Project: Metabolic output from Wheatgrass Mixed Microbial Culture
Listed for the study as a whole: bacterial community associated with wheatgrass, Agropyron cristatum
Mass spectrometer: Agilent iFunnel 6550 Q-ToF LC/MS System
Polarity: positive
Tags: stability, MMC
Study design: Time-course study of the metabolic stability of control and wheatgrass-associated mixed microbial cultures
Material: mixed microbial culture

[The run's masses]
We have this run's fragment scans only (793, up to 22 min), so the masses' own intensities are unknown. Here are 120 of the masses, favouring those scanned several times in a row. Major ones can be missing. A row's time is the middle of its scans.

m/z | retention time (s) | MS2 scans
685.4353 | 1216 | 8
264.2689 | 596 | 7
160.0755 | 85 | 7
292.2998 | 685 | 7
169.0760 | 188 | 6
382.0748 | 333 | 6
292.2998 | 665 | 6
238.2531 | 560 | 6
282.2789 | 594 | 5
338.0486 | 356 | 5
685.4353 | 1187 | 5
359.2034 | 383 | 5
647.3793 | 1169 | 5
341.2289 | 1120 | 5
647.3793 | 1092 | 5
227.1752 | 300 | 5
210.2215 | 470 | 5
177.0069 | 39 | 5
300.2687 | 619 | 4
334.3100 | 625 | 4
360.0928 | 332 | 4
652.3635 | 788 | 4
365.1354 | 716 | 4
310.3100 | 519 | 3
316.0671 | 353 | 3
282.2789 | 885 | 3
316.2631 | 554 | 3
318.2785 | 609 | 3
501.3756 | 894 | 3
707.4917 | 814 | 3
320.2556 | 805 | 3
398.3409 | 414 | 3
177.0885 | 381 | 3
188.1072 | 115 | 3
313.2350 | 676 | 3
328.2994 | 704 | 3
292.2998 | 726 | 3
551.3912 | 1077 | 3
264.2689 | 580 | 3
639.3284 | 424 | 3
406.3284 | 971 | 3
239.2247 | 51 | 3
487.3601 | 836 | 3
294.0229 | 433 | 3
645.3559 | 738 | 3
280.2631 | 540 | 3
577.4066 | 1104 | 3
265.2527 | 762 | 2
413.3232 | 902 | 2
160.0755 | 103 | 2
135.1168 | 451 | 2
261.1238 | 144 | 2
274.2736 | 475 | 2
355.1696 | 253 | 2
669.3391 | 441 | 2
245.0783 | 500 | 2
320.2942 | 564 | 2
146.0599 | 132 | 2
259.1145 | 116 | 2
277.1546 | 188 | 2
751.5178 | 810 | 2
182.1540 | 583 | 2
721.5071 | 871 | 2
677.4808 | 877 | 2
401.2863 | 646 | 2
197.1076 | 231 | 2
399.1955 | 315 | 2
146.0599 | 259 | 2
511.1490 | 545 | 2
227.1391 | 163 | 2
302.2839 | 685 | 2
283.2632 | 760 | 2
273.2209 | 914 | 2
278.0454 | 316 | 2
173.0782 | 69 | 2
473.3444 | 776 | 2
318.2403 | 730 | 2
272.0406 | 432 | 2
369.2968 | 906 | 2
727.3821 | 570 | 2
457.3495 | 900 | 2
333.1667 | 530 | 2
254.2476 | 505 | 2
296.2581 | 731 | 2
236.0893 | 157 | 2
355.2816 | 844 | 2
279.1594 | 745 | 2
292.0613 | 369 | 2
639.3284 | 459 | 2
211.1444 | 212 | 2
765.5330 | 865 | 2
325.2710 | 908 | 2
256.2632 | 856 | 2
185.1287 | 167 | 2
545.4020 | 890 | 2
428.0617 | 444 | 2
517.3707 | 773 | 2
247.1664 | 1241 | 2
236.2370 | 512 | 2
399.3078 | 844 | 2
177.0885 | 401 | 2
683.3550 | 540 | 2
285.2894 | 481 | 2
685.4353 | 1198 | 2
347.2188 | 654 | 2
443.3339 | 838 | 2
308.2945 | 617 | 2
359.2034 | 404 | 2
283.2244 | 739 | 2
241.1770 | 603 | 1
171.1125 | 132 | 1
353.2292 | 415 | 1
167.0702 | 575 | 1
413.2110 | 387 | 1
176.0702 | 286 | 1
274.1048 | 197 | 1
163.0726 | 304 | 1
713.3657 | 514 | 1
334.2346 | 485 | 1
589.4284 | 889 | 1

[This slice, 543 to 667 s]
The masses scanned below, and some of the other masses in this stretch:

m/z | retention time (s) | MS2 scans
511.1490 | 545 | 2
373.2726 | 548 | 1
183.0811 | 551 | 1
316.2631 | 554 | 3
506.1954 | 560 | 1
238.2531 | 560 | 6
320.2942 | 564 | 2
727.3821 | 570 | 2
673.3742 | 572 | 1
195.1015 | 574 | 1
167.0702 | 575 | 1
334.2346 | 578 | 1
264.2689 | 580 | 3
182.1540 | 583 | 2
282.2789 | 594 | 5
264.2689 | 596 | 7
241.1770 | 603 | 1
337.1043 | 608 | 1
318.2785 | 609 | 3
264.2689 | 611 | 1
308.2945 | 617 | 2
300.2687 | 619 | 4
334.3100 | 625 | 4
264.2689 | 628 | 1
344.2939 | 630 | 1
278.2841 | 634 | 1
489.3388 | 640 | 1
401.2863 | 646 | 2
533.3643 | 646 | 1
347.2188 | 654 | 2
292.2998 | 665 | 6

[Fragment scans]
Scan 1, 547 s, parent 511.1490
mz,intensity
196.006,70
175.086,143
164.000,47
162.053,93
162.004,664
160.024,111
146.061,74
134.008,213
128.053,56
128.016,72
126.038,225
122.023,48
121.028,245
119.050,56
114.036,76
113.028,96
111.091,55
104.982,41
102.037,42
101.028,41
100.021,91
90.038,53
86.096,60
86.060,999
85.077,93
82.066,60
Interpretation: Fragments with one fitting formula: 111.091 C6H11N2+, 86.096 C5H12N+, 86.060 C4H8NO+, 85.077 C4H9N2+. Formula: undetermined. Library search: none.

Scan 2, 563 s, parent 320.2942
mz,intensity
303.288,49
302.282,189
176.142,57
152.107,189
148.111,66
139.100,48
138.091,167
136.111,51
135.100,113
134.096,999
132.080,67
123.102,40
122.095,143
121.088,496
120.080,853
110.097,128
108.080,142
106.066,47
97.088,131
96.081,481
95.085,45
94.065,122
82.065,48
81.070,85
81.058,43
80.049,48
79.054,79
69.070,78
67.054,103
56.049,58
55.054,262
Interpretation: Ion C21H38NO+, likely [M+H]+ of C21H37NO; structure open. Confidence 0.70.
Annotated peaks: 55.054 C4H7+; 56.049 C3H6N+; 67.054 C5H7+; 69.070 C5H9+; 79.054 C6H7+; 80.049 C5H6N+; 81.070 C6H9+; 82.065 C5H8N+; 94.065 C6H8N+; 95.085 C7H11+; 96.081 C6H10N+; 108.080 C7H10N+; 110.097 C7H12N+; 120.080 C8H10N+; 121.088 C8H11N+•; 122.095 C8H12N+; 132.080 C9H10N+; 134.096 C9H12N+; 136.111 C9H14N+; 138.091 C8H12NO+; 148.111 C10H14N+; 152.107 C9H14NO+; 176.142 C12H18N+; 302.282 C21H36N+ (H2O lost)

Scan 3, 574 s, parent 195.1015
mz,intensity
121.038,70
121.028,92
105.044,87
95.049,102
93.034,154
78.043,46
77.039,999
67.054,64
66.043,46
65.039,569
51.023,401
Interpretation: Ion C11H15O3+, likely [M+H]+ of C11H14O3; structure open. Confidence 0.98. Class: Benzene and substituted derivatives.
Annotated peaks: 51.023 C4H3+; 65.039 C5H5+; 67.054 C5H7+; 77.039 C6H5+; 93.034 C6H5O+; 95.049 C6H7O+; 121.028 C7H5O2+ (C4H10O lost)
Chance of each structure for C11H14O3 [M+H]+: 36% Butyl paraben, CCCCOC(=O)c1ccc(O)cc1; 18% Ethyl 4-ethoxybenzoate, CCOC(=O)c1ccc(OCC)cc1; 9% 4-Butoxybenzoic acid, CCCCOc1ccc(C(=O)O)cc1; 37% other

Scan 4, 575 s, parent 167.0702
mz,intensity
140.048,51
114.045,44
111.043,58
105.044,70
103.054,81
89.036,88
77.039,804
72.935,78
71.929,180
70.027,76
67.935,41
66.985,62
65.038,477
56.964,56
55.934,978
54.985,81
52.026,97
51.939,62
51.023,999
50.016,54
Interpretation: Ion C9H11O3+, likely [M+H]+ of C9H10O3; structure open. Confidence 0.96.
Annotated peaks: 51.023 C4H3+; 65.038 C5H5+; 77.039 C6H5+ (C3H6O3 lost); 103.054 C8H7+ (CH2O2 + H2O lost)

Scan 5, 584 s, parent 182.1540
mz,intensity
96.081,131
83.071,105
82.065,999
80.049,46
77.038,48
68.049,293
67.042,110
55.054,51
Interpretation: Ion C11H20NO+, likely [M+H]+ of C11H19NO; structure open. Confidence 0.86.
Annotated peaks: 55.054 C4H7+; 68.049 C4H6N+; 77.038 C6H5+; 80.049 C5H6N+; 82.065 C5H8N+; 96.081 C6H10N+ (C5H10O lost)

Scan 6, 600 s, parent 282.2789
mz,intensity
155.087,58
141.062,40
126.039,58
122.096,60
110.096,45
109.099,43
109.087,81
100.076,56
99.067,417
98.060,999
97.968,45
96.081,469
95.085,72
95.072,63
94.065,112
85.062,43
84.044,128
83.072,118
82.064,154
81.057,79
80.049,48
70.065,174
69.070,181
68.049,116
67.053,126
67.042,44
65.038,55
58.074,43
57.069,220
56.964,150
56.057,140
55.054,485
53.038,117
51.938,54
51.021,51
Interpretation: Ion C18H36NO+, likely [M+H]+ of C18H35NO; structure open. Confidence 0.90.
Annotated peaks: 53.038 C4H5+; 55.054 C4H7+; 57.069 C4H9+; 65.038 C5H5+; 67.053 C5H7+; 68.049 C4H6N+; 69.070 C5H9+; 70.065 C4H8N+; 80.049 C5H6N+; 82.064 C5H8N+; 84.044 C4H6NO+; 94.065 C6H8N+; 95.085 C7H11+; 96.081 C6H10N+; 98.060 C5H8NO+; 100.076 C5H10NO+; 110.096 C7H12N+; 122.096 C8H12N+

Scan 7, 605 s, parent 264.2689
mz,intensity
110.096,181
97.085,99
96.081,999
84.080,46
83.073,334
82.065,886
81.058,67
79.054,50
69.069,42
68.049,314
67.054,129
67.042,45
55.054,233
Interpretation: Appears at about the same time as scan 6, and together they fit one molecule, C18H35NO, as [M+H]+ there and [M+H-H2O]+ here. So this ion is probably C18H34N+.
Annotated peaks: 55.054 C4H7+; 67.054 C5H7+; 68.049 C4H6N+; 69.069 C5H9+; 79.054 C6H7+; 82.065 C5H8N+; 84.080 C5H10N+; 96.081 C6H10N+; 110.096 C7H12N+

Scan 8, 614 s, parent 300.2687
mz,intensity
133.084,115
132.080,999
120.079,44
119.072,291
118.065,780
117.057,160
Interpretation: Composition C21H34N+; not identified further. Confidence 0.98.
Annotated peaks: 117.057 C8H7N+•; 118.065 C8H8N+; 119.072 C8H9N+•; 132.080 C9H10N+

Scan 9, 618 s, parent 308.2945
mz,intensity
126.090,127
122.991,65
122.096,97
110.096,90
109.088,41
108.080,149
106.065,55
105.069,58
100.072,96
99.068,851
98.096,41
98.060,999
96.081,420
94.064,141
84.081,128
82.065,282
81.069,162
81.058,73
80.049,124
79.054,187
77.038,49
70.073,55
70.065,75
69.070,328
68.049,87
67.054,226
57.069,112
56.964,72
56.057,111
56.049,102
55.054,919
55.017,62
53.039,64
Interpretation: Ion C20H38NO+, likely [M+H]+ of C20H37NO; structure open. Confidence 0.80.
Annotated peaks: 53.039 C4H5+; 55.017 C3H3O+; 55.054 C4H7+; 56.049 C3H6N+; 57.069 C4H9+; 67.054 C5H7+; 68.049 C4H6N+; 69.070 C5H9+; 70.065 C4H8N+; 77.038 C6H5+; 79.054 C6H7+; 80.049 C5H6N+; 81.069 C6H9+; 82.065 C5H8N+; 84.081 C5H10N+; 94.064 C6H8N+; 96.081 C6H10N+; 98.060 C5H8NO+; 98.096 C6H12N+; 105.069 C8H9+; 106.065 C7H8N+; 108.080 C7H10N+; 110.096 C7H12N+; 122.096 C8H12N+; 126.090 C7H12NO+

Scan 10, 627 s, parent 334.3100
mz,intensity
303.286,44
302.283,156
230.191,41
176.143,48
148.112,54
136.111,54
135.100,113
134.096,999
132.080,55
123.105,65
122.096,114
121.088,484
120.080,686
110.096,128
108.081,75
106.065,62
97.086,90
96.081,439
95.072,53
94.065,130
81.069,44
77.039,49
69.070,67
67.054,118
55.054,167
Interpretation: Composition C22H40NO+; not identified further. Confidence 0.93.
Annotated peaks: 55.054 C4H7+; 67.054 C5H7+; 69.070 C5H9+; 77.039 C6H5+; 81.069 C6H9+; 94.065 C6H8N+; 96.081 C6H10N+; 106.065 C7H8N+; 108.081 C7H10N+; 110.096 C7H12N+; 120.080 C8H10N+; 121.088 C8H11N+•; 122.096 C8H12N+; 132.080 C9H10N+; 134.096 C9H12N+; 136.111 C9H14N+; 148.112 C10H14N+; 176.143 C12H18N+; 302.283 C21H36N+ (CH4O lost)

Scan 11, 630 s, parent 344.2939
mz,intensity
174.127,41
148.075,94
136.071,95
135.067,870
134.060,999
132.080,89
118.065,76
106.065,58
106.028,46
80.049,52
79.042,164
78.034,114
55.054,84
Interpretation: Best ion formula, uncertain: C23H38NO+. Confidence 0.50.
Annotated peaks: 55.054 C4H7+; 78.034 C5H4N+; 79.042 C5H5N+•; 80.049 C5H6N+; 106.028 C6H4NO+; 106.065 C7H8N+; 118.065 C8H8N+; 132.080 C9H10N+; 134.060 C8H8NO+; 135.067 C8H9NO+•; 148.075 C9H10NO+; 174.127 C12H16N+
Chance of each structure for C23H37NO [M+H]+: 19% CCCCCCCCC=CCCCCCCCC(=O)c1cccnc1 (in silico); 81% other

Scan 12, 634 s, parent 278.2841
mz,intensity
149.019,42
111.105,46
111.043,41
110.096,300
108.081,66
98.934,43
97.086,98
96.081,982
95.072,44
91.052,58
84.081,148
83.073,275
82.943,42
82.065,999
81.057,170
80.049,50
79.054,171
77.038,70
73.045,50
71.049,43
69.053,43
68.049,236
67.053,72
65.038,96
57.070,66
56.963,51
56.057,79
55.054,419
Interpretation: Ion C19H36N+, likely [M+H]+ of C19H35N; structure open. Confidence 0.94. Class: Pyrrolines.
Annotated peaks: 55.054 C4H7+; 57.070 C4H9+; 65.038 C5H5+; 67.053 C5H7+; 68.049 C4H6N+; 77.038 C6H5+; 79.054 C6H7+; 80.049 C5H6N+; 82.065 C5H8N+; 84.081 C5H10N+; 96.081 C6H10N+; 108.081 C7H10N+; 110.096 C7H12N+
Chance of each structure for C19H35N [M+H]+: 16% CCCCCCC=CCCCCCCC1CCN=C1C (in silico); 84% other

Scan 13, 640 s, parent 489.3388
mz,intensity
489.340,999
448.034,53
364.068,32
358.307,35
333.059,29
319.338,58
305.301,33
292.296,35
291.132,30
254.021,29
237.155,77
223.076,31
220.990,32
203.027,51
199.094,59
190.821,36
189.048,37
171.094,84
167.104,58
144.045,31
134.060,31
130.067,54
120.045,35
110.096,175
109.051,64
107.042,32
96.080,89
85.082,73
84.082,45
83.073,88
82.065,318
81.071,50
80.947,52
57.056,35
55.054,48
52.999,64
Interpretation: Fragments with one fitting formula: 110.096 C7H12N+, 96.080 C6H10N+, 82.065 C5H8N+, 55.054 C4H7+. Formula: undetermined. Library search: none.

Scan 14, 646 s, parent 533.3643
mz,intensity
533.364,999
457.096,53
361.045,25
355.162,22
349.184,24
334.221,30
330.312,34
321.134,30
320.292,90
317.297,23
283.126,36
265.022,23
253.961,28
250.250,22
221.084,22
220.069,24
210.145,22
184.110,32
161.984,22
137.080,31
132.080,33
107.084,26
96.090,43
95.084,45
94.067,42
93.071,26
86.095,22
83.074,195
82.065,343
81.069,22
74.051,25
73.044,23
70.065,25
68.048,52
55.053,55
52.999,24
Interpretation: Fragments with one fitting formula: 132.080 C9H10N+, 82.065 C5H8N+, 70.065 C4H8N+, 55.053 C4H7+. Formula: undetermined. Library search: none.

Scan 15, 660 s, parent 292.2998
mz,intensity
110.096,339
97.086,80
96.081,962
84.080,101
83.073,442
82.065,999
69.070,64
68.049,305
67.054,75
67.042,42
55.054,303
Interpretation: Ion C20H38N+, likely [M+H]+ of C20H37N; structure open. Confidence 0.95.
Annotated peaks: 55.054 C4H7+; 67.054 C5H7+; 68.049 C4H6N+; 69.070 C5H9+; 82.065 C5H8N+; 84.080 C5H10N+; 96.081 C6H10N+; 110.096 C7H12N+
Chance of each structure for C20H37N [M+H]+: 10% CCCCCCC=CCCCCCCCC1CCN=C1C (in silico); 90% other

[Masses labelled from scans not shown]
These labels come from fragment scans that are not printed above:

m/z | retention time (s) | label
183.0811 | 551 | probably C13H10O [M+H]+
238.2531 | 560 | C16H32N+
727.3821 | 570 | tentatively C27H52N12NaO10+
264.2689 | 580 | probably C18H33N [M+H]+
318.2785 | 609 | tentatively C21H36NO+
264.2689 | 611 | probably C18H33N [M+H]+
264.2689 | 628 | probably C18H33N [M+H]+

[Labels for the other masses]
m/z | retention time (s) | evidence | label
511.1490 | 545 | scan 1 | unknown
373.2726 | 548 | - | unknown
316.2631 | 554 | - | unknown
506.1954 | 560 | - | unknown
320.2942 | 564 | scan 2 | probably C21H37NO [M+H]+
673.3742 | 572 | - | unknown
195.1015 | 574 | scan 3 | probably C11H14O3 [M+H]+
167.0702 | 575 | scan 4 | probably C9H10O3 [M+H]+
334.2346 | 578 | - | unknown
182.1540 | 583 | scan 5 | probably C11H19NO [M+H]+
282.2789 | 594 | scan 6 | probably C18H35NO [M+H]+
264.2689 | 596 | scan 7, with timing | probably [M+H-H2O]+ of the molecule that gives 282.2789 (C18H35NO)
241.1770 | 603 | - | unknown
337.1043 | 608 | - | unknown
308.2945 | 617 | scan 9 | probably C20H37NO [M+H]+
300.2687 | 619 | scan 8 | C21H34N+
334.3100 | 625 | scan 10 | C22H40NO+
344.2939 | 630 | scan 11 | tentatively C23H38NO+
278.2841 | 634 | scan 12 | probably C19H35N [M+H]+
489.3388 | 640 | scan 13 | unknown
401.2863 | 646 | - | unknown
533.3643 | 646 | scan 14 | unknown
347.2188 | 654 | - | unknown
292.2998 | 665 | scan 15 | probably C20H37N [M+H]+

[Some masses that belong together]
- At 594 s, 2 masses probably come from one molecule, C18H35NO: 282.2789 [M+H]+ and 264.2689 [M+H-H2O]+.